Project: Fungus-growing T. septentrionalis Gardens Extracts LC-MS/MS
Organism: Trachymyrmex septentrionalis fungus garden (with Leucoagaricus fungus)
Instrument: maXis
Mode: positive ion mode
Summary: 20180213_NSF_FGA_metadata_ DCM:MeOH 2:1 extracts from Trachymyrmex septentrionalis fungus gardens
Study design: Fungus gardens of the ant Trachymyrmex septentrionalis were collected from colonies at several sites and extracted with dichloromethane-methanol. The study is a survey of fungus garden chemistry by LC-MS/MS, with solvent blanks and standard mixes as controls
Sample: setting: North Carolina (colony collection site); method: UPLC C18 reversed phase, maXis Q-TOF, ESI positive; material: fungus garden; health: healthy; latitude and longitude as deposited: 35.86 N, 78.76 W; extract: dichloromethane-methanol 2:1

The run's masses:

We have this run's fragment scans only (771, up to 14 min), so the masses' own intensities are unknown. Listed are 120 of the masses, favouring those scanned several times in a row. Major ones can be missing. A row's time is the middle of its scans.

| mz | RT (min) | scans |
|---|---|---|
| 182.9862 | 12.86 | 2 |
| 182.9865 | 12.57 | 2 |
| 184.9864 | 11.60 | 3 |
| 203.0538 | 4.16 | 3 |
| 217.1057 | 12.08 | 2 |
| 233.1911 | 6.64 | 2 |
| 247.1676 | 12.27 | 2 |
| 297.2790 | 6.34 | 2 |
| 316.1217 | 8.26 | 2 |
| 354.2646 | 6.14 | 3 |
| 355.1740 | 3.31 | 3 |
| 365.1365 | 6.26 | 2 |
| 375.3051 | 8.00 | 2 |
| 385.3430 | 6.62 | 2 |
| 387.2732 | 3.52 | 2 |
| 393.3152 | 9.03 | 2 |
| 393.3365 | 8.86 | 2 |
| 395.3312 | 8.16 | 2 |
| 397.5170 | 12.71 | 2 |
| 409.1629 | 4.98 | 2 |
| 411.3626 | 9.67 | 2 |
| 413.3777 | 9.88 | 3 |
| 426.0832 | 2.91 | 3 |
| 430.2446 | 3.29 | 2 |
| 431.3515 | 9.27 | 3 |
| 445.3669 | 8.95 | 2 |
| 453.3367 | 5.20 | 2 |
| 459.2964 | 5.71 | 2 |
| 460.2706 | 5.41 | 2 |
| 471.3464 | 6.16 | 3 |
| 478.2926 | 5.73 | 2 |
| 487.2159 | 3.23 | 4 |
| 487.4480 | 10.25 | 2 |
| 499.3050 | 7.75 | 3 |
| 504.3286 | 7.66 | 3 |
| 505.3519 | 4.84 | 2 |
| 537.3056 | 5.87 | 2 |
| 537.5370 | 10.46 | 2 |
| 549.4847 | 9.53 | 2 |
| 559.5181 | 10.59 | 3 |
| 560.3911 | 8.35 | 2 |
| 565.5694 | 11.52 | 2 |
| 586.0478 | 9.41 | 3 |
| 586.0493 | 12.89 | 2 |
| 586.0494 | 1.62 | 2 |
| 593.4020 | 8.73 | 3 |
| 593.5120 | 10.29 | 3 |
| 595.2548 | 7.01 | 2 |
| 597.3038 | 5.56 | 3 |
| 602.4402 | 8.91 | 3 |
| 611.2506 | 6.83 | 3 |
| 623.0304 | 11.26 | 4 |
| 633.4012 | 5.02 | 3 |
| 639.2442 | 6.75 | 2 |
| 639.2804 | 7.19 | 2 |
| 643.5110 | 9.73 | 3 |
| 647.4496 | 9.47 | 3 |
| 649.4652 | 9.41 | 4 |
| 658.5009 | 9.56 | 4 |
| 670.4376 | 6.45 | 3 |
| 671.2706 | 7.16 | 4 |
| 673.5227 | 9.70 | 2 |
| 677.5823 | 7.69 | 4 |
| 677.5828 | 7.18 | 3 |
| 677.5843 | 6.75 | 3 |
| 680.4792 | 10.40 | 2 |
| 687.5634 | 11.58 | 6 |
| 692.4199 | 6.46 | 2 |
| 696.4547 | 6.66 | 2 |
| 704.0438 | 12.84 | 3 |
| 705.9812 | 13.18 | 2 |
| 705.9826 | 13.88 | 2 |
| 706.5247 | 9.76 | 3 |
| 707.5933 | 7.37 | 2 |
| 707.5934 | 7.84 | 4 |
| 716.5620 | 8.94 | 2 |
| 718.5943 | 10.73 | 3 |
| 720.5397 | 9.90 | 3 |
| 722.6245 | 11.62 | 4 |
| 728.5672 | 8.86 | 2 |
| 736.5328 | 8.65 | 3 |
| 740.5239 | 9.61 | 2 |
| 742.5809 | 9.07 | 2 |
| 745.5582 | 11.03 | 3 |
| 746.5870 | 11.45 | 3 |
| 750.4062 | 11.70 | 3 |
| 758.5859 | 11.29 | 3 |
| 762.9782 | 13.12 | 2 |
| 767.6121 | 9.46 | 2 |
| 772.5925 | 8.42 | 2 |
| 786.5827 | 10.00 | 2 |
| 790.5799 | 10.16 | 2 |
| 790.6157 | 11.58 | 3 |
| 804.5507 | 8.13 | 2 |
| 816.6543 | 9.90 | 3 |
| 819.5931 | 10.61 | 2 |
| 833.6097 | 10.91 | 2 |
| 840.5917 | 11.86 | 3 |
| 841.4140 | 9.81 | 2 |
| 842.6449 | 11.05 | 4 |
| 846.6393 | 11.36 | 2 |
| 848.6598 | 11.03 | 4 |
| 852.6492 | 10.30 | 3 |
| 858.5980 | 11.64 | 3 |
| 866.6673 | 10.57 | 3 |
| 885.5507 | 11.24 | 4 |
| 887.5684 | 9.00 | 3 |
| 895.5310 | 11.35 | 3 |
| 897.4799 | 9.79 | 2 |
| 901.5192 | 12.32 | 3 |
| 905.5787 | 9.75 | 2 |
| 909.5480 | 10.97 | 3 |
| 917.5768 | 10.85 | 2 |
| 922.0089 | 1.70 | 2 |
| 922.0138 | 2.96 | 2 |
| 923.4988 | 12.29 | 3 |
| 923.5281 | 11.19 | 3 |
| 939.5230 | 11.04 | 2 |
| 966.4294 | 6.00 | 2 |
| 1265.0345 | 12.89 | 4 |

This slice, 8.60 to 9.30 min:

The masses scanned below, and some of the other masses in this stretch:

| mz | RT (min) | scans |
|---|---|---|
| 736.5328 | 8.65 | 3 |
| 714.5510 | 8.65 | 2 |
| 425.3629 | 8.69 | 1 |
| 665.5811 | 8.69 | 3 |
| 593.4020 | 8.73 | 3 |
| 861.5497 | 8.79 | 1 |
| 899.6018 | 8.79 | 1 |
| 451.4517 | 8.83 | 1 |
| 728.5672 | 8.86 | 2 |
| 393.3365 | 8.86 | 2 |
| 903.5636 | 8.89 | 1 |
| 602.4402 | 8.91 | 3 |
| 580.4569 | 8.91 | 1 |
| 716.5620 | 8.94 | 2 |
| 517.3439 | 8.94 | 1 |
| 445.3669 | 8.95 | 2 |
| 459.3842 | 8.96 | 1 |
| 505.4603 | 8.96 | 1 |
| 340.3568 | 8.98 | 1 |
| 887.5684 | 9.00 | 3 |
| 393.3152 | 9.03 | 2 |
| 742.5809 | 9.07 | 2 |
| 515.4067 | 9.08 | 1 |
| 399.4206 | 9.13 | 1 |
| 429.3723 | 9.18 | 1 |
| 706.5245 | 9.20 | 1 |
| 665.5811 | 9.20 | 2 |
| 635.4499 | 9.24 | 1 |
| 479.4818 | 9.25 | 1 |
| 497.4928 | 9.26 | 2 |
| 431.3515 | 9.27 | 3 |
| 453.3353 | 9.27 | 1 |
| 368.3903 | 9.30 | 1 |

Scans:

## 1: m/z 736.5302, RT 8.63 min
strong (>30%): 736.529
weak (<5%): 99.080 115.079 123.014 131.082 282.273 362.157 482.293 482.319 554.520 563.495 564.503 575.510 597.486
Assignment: Tentatively the lipid HexCer 34:2;O3 (C40H75NO9, [M+Na]+). Another ion of the same compound would help confirm this.
Peaks: 736.529 = C40H75NNaO9+ (precursor); 564.503 = C35H66NO4+; 563.495 = C35H65NO4+•; 99.080 = C6H11O+

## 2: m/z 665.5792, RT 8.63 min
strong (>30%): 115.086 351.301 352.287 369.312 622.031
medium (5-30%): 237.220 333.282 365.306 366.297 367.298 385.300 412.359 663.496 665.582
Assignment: Tentative composition C40H77N2O5+. This scan alone may not settle the call.
Candidates for C40H76N2O5 [M+H]+, with the chance of each: CCCCCCCCCCCCCC(CC(=O)NC(CCCN)C(=O)O)OC(=O)CCCCCCCCCC1CC1CCCCCC 0.11; CCCCCCCCCC=CCCCCCCCC(=O)OC(CCCCCCCC)CCCCCCC(=O)NC(CCCN)C(=O)O 0.11; none of these 0.78
Peaks: 665.582 = C40H77N2O5+ (precursor); 369.312 = C21H41N2O3+; 367.298 = C21H39N2O3+; 365.306 = C23H41O3+; 352.287 = C21H38NO3+; 351.301 = C21H39N2O2+; 237.220 = C16H29O+; 115.086 = C5H11N2O+

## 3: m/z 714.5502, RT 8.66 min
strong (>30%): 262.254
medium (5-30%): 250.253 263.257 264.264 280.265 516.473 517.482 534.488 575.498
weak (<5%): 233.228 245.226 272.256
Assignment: Elutes with scan 1, and the two masses fit one molecule, C40H75NO9, as [M+Na]+ there and [M+H]+ here. Tentatively the lipid HexCer 34:2;O3 (C40H75NO9, [M+H]+).
Peaks: 534.488 = C34H64NO3+; 517.482 = C31H65O5+; 280.265 = C18H34NO+; 262.254 = C18H32N+; 250.253 = C17H32N+; 245.226 = C18H29+; 233.228 = C17H29+

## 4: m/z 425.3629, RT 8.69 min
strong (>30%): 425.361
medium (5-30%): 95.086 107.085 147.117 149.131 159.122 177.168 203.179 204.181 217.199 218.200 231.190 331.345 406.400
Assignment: Tentative composition C26H49O4+.

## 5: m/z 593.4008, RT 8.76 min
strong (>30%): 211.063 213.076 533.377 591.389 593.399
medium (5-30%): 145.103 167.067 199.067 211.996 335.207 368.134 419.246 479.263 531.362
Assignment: Composition C32H58NaO8+; not identified further. This scan alone may not settle the call.

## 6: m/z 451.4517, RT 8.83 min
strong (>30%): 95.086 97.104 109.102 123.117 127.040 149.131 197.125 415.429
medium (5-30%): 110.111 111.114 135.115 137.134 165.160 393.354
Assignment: Small ions: 137.134 C10H17+, 123.117 C9H15+, 109.102 C8H13+, 95.086 C7H11+.

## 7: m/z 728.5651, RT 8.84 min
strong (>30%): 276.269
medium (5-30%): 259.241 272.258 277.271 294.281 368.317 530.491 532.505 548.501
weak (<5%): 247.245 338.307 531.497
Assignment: [M+H]+ of HexCer 35:2;O3, C41H77NO9.
Peaks: 548.501 = C35H66NO3+; 530.491 = C35H64NO2+; 368.317 = C22H42NO3+; 338.307 = C21H40NO2+; 294.281 = C19H36NO+; 276.269 = C19H34N+; 272.258 = C16H34NO2+; 259.241 = C19H31+

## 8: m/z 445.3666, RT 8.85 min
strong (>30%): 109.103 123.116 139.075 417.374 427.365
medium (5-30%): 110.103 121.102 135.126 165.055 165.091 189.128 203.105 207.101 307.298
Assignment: Tentative composition C29H49O3+.

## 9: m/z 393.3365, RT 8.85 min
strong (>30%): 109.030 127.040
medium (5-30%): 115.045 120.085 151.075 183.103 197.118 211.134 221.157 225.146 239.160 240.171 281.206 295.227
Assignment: Tentative composition C25H45O3+.

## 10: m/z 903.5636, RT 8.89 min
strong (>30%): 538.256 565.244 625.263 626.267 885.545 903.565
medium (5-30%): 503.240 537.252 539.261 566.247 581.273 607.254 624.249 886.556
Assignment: Tentative composition C55H75N4O7+. This scan alone may not settle the call.
Candidates for C55H74N4O7 [M+H]+, with the chance of each: C=Cc1c(C)c2cc3nc(c4c5nc(cc6[nH]c(cc1[nH]2)c(C)c6CC)C(C)=C5C(=O)OC4(O)C(=O)OC)C(CCC(=O)OCC=C(C)CCCC(C)CCCC(C)CCCC(C)C)C3C 0.13; C=Cc1c(C)c2cc3nc(c4c5nc(cc6[nH]c(cc1[nH]2)c(C)c6CC)C(C)=C5C1(O)OOC41C(=O)OC)C(CCC(=O)OCC=C(C)CCCC(C)CCCC(C)CCCC(C)C)C3C 0.06; none of these 0.81
Peaks: 903.565 = C55H75N4O7+ (precursor); 886.556 = C55H74N4O6+•; 625.263 = C35H37N4O7+; 607.254 = C35H35N4O6+; 581.273 = C34H37N4O5+; 565.244 = C33H33N4O5+; 537.252 = C32H33N4O4+; 503.240 = C31H35O6+

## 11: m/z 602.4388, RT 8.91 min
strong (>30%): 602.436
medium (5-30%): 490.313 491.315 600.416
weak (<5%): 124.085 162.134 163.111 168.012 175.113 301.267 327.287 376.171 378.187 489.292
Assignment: Tentative composition C34H61NNaO6+. This scan alone may not settle the call.

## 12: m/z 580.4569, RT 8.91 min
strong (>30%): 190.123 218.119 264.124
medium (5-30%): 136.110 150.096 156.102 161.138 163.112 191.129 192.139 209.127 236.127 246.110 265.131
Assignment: Tentative composition C34H62NO6+. Another ion of the same compound would help confirm this.
Peaks: 265.131 = C14H19NO4+•; 264.124 = C14H18NO4+; 236.127 = C13H18NO3+; 218.119 = C13H16NO2+; 192.139 = C12H18NO+; 190.123 = C12H16NO+; 163.112 = C11H15O+; 156.102 = C8H14NO2+

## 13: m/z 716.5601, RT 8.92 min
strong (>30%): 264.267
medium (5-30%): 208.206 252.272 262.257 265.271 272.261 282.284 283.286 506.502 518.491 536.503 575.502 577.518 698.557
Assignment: Tentative composition C40H78NO9+. This scan alone may not settle the call.
Peaks: 698.557 = C40H76NO8+ loss of H2O; 577.518 = C37H69O4+; 575.502 = C37H67O4+; 536.503 = C34H66NO3+; 518.491 = C34H64NO2+; 264.267 = C18H34N+; 208.206 = C14H26N+

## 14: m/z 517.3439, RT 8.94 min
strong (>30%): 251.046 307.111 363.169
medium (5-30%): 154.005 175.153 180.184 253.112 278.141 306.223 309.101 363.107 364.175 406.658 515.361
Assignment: Likely formula C31H49O4P ([M+H]+, ion C31H50O4P+). This scan alone may not settle the call.
Candidates for C31H49O4P [M+H]+, with the chance of each: CC(C)OP(=O)(Oc1ccc(C(C)(C)C)cc1C(C)(C)C)Oc1ccc(C(C)(C)C)cc1C(C)(C)C (in silico) 0.13; CCCOP(=O)(Oc1ccc(C(C)(C)C)cc1C(C)(C)C)Oc1ccc(C(C)(C)C)cc1C(C)(C)C (in silico) 0.06; none of these 0.81
Peaks: 363.169 = C20H28O4P+; 307.111 = C16H20O4P+; 251.046 = C12H12O4P+

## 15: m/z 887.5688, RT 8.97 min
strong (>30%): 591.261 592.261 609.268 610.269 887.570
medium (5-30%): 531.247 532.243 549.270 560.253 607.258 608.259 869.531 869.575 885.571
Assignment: Tentative composition C55H75N4O6+. Likely class: Tetrapyrroles and derivatives.
Candidates for C55H74N4O6 [M+H]+, with the chance of each: Bacteriochlorophyll B, CC=C1c2cc3[nH]c4c(c3C)C(=O)C(C(=O)OC)c4c3nc(cc4[nH]c(cc(n2)C1C)c(C(C)=O)c4C)C(C)C3CCC(=O)OCC=C(C)CCCC(C)CCCC(C)CCCC(C)C 0.20; C=Cc1c2[nH]c(c1C)C=C1NC(=C3c4[nH]c(c(C)c4C(=O)C3C(=O)OC)C=c3[nH]c(c(C=O)c3CC)=C2)C(CCC(=O)OCC=C(C)CCCC(C)CCCC(C)CCCC(C)C)C1C 0.03; none of these 0.77
Peaks: 887.570 = C55H75N4O6+ (precursor); 869.531 = C55H71N3O6+•; 609.268 = C35H37N4O6+; 608.259 = C35H36N4O6+•; 607.258 = C35H35N4O6+; 592.261 = C36H36N2O6+•; 591.261 = C35H35N4O5+; 560.253 = C35H34N3O4+; 549.270 = C30H37N4O6+; 532.243 = C30H34N3O6+; 531.247 = C31H35N2O6+

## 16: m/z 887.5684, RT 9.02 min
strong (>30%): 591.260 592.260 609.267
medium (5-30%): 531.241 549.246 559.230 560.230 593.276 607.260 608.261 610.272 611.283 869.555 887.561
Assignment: Tentative composition C55H75N4O6+. This scan alone may not settle the call.
Candidates for C55H74N4O6 [M+H]+, with the chance of each: Bacteriochlorophyll B, CC=C1c2cc3[nH]c4c(c3C)C(=O)C(C(=O)OC)c4c3nc(cc4[nH]c(cc(n2)C1C)c(C(C)=O)c4C)C(C)C3CCC(=O)OCC=C(C)CCCC(C)CCCC(C)CCCC(C)C 0.12; none of these 0.88
Peaks: 887.561 = C55H75N4O6+ (precursor); 869.555 = C55H73N4O5+ loss of H2O; 611.283 = C35H39N4O6+; 609.267 = C35H37N4O6+; 608.261 = C35H36N4O6+•; 607.260 = C35H35N4O6+; 593.276 = C35H37N4O5+; 592.260 = C36H36N2O6+•; 591.260 = C35H35N4O5+; 559.230 = C34H31N4O4+; 549.246 = C33H33N4O4+; 531.241 = C33H31N4O3+

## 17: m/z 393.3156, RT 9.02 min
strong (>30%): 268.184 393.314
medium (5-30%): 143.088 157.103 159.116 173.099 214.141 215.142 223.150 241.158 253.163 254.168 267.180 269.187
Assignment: Formula candidates: C28H41O+, score 0.71. Under C28H41O+: assigned ions: 241.158 C17H21O+, 223.150 C17H19+, 215.142 C15H19O+, 159.116 C12H15+.

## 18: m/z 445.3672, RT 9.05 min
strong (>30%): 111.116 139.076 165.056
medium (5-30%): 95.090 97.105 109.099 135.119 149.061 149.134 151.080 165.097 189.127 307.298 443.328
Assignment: Tentative composition C29H49O3+.

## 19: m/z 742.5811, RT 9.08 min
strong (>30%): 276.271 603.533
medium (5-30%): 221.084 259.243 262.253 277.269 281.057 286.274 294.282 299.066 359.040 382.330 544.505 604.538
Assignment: Tentative composition C42H80NO9+.

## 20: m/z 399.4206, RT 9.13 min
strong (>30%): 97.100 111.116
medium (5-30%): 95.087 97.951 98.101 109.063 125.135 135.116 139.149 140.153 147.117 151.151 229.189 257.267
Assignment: Small ions: 147.117 C11H15+, 139.149 C10H19+, 111.116 C8H15+.

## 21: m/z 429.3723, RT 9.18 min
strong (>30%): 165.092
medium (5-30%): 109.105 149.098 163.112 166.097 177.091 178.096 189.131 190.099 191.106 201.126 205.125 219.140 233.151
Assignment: Composition C29H49O2+; not identified further. Likely class: Prenol lipids.
Candidates for C29H48O2 [M+H]+, with the chance of each: Cc1c(C)c2c(c(C)c1O)CCC(C)(C=CCC(C)CCCC(C)CCCC(C)C)O2 0.26; none of these 0.74
Peaks: 219.140 = C14H19O2+; 191.106 = C12H15O2+; 177.091 = C11H13O2+; 165.092 = C10H13O2+; 163.112 = C11H15O+

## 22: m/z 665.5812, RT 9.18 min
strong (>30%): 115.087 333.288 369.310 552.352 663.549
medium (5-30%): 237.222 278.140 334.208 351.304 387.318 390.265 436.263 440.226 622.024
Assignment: Tentative composition C40H77N2O5+. This scan alone may not settle the call.

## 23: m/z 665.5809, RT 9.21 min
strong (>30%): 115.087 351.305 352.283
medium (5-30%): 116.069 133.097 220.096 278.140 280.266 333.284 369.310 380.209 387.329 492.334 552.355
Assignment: Tentative composition C40H77N2O5+.
Candidates for C40H76N2O5 [M+H]+, with the chance of each: CCCCCCCCCCCCCC(CC(=O)NC(CCCN)C(=O)O)OC(=O)CCCCCCCCCC1CC1CCCCCC 0.06; CCCCCCCCCC=CCCCCCCCC(=O)OC(CCCCCCCC)CCCCCCC(=O)NC(CCCN)C(=O)O 0.05; none of these 0.89
Peaks: 369.310 = C21H41N2O3+; 352.283 = C21H38NO3+; 351.305 = C26H39+; 280.266 = C18H34NO+; 278.140 = C15H20NO4+; 220.096 = C12H14NO3+; 133.097 = C5H13N2O2+; 115.087 = C5H11N2O+

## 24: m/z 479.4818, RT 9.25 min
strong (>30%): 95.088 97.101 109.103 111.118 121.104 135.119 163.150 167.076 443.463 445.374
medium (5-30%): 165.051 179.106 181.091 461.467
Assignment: Tentative composition C32H63O2+. Much of the strong signal is not assigned to this ion.

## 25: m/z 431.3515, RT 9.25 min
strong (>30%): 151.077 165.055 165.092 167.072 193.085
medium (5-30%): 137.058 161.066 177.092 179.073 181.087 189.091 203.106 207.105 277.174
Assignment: Tentative composition C28H47O3+. This scan alone may not settle the call. Much of the strong signal is not assigned to this ion.

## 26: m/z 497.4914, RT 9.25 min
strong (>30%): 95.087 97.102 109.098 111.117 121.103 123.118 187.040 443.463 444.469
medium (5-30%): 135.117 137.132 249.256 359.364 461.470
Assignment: Tentative composition C32H65O3+.

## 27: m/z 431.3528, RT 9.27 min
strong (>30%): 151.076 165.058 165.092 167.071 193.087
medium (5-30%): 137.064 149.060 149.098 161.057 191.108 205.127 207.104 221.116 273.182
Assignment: Tentative composition C28H47O3+.
Candidates for C28H46O3 [M+H]+, with the chance of each: CC1=C(C)C2=C(CCC(C)(CCCC(C)CCCC(C)CCCC(C)C)O2)C(=O)C1=O 0.11; CC(=CCC1=C(O)C(C)=C(C)C(=O)C1=O)CCCC(C)CCCC(C)CCCC(C)C 0.06; Cc1c(O)cc2c(c1C)OC(C)(CCCC(C)CCCC(C)CCCC(C)C)CC2=O 0.05; Cc1c(O)cc2c(c1C=O)OC(C)(CCCC(C)CCCC(C)CCCC(C)C)CC2 0.03; none of these 0.75
Peaks: 221.116 = C13H17O3+; 193.087 = C11H13O3+; 191.108 = C12H15O2+; 167.071 = C9H11O3+; 165.092 = C10H13O2+; 151.076 = C9H11O2+; 149.060 = C9H9O2+

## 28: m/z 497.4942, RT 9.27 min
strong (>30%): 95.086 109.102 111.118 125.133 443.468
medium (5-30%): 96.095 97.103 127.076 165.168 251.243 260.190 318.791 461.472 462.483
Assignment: Neutral losses: 2 H2O to 461.472. Formula candidates: C32H65O3+, score 0.68. The first would be C32H64O3 as [M+H]+. Under C32H65O3+: assigned ions: 461.472 C32H61O+, 127.076 C7H11O2+, 125.133 C9H17+, 111.118 C8H15+, 109.102 C8H13+, 95.086 C7H11+.

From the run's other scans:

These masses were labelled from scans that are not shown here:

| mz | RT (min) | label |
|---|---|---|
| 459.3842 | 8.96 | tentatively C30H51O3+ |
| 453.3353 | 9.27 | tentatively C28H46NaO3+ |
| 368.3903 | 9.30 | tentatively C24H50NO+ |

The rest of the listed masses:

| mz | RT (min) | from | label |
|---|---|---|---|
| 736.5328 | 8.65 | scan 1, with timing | probably [M+Na]+ of the molecule that gives 714.5510 (tentatively HexCer 34:2;O3) |
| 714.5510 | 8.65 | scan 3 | tentatively HexCer 34:2;O3, C40H75NO9 [M+H]+ |
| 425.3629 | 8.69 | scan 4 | tentatively C26H49O4+ |
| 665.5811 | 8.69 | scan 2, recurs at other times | tentatively C40H77N2O5+ (perhaps background, or a peak's tail) |
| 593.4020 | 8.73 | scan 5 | probably C32H58NaO8+ |
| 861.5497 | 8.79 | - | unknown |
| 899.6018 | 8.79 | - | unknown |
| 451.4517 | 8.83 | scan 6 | unknown |
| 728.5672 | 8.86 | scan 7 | HexCer 35:2;O3, C41H77NO9 [M+H]+ |
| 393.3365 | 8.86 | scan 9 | tentatively C25H45O3+ |
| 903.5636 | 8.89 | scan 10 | tentatively C55H75N4O7+ |
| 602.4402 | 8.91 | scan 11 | tentatively C34H61NNaO6+ |
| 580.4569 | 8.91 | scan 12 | tentatively C34H62NO6+ |
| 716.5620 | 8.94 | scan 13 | tentatively C40H78NO9+ |
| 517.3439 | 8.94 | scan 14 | probably C31H49O4P [M+H]+ |
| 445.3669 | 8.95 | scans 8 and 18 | tentatively C29H49O3+ |
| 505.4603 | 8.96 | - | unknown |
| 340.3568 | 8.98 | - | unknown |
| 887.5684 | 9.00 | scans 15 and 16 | tentatively C55H75N4O6+ |
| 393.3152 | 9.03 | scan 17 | unknown |
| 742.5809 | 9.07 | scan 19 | tentatively C42H80NO9+ |
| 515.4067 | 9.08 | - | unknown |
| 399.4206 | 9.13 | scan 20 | unknown |
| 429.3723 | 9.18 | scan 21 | C29H49O2+ |
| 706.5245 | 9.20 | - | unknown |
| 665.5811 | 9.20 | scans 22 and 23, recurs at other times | tentatively C40H77N2O5+ (perhaps background, or a peak's tail) |
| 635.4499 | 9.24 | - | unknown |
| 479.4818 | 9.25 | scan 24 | tentatively C32H63O2+ (the spectrum may be mixed) |
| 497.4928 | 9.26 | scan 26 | tentatively C32H65O3+ |
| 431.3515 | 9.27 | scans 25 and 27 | tentatively C28H47O3+ (the spectrum may be mixed) |

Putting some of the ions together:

- At 8.65 min, 2 masses probably come from one molecule, tentatively HexCer 34:2;O3 (C40H75NO9): 714.5510 [M+H]+ and 736.5328 [M+Na]+.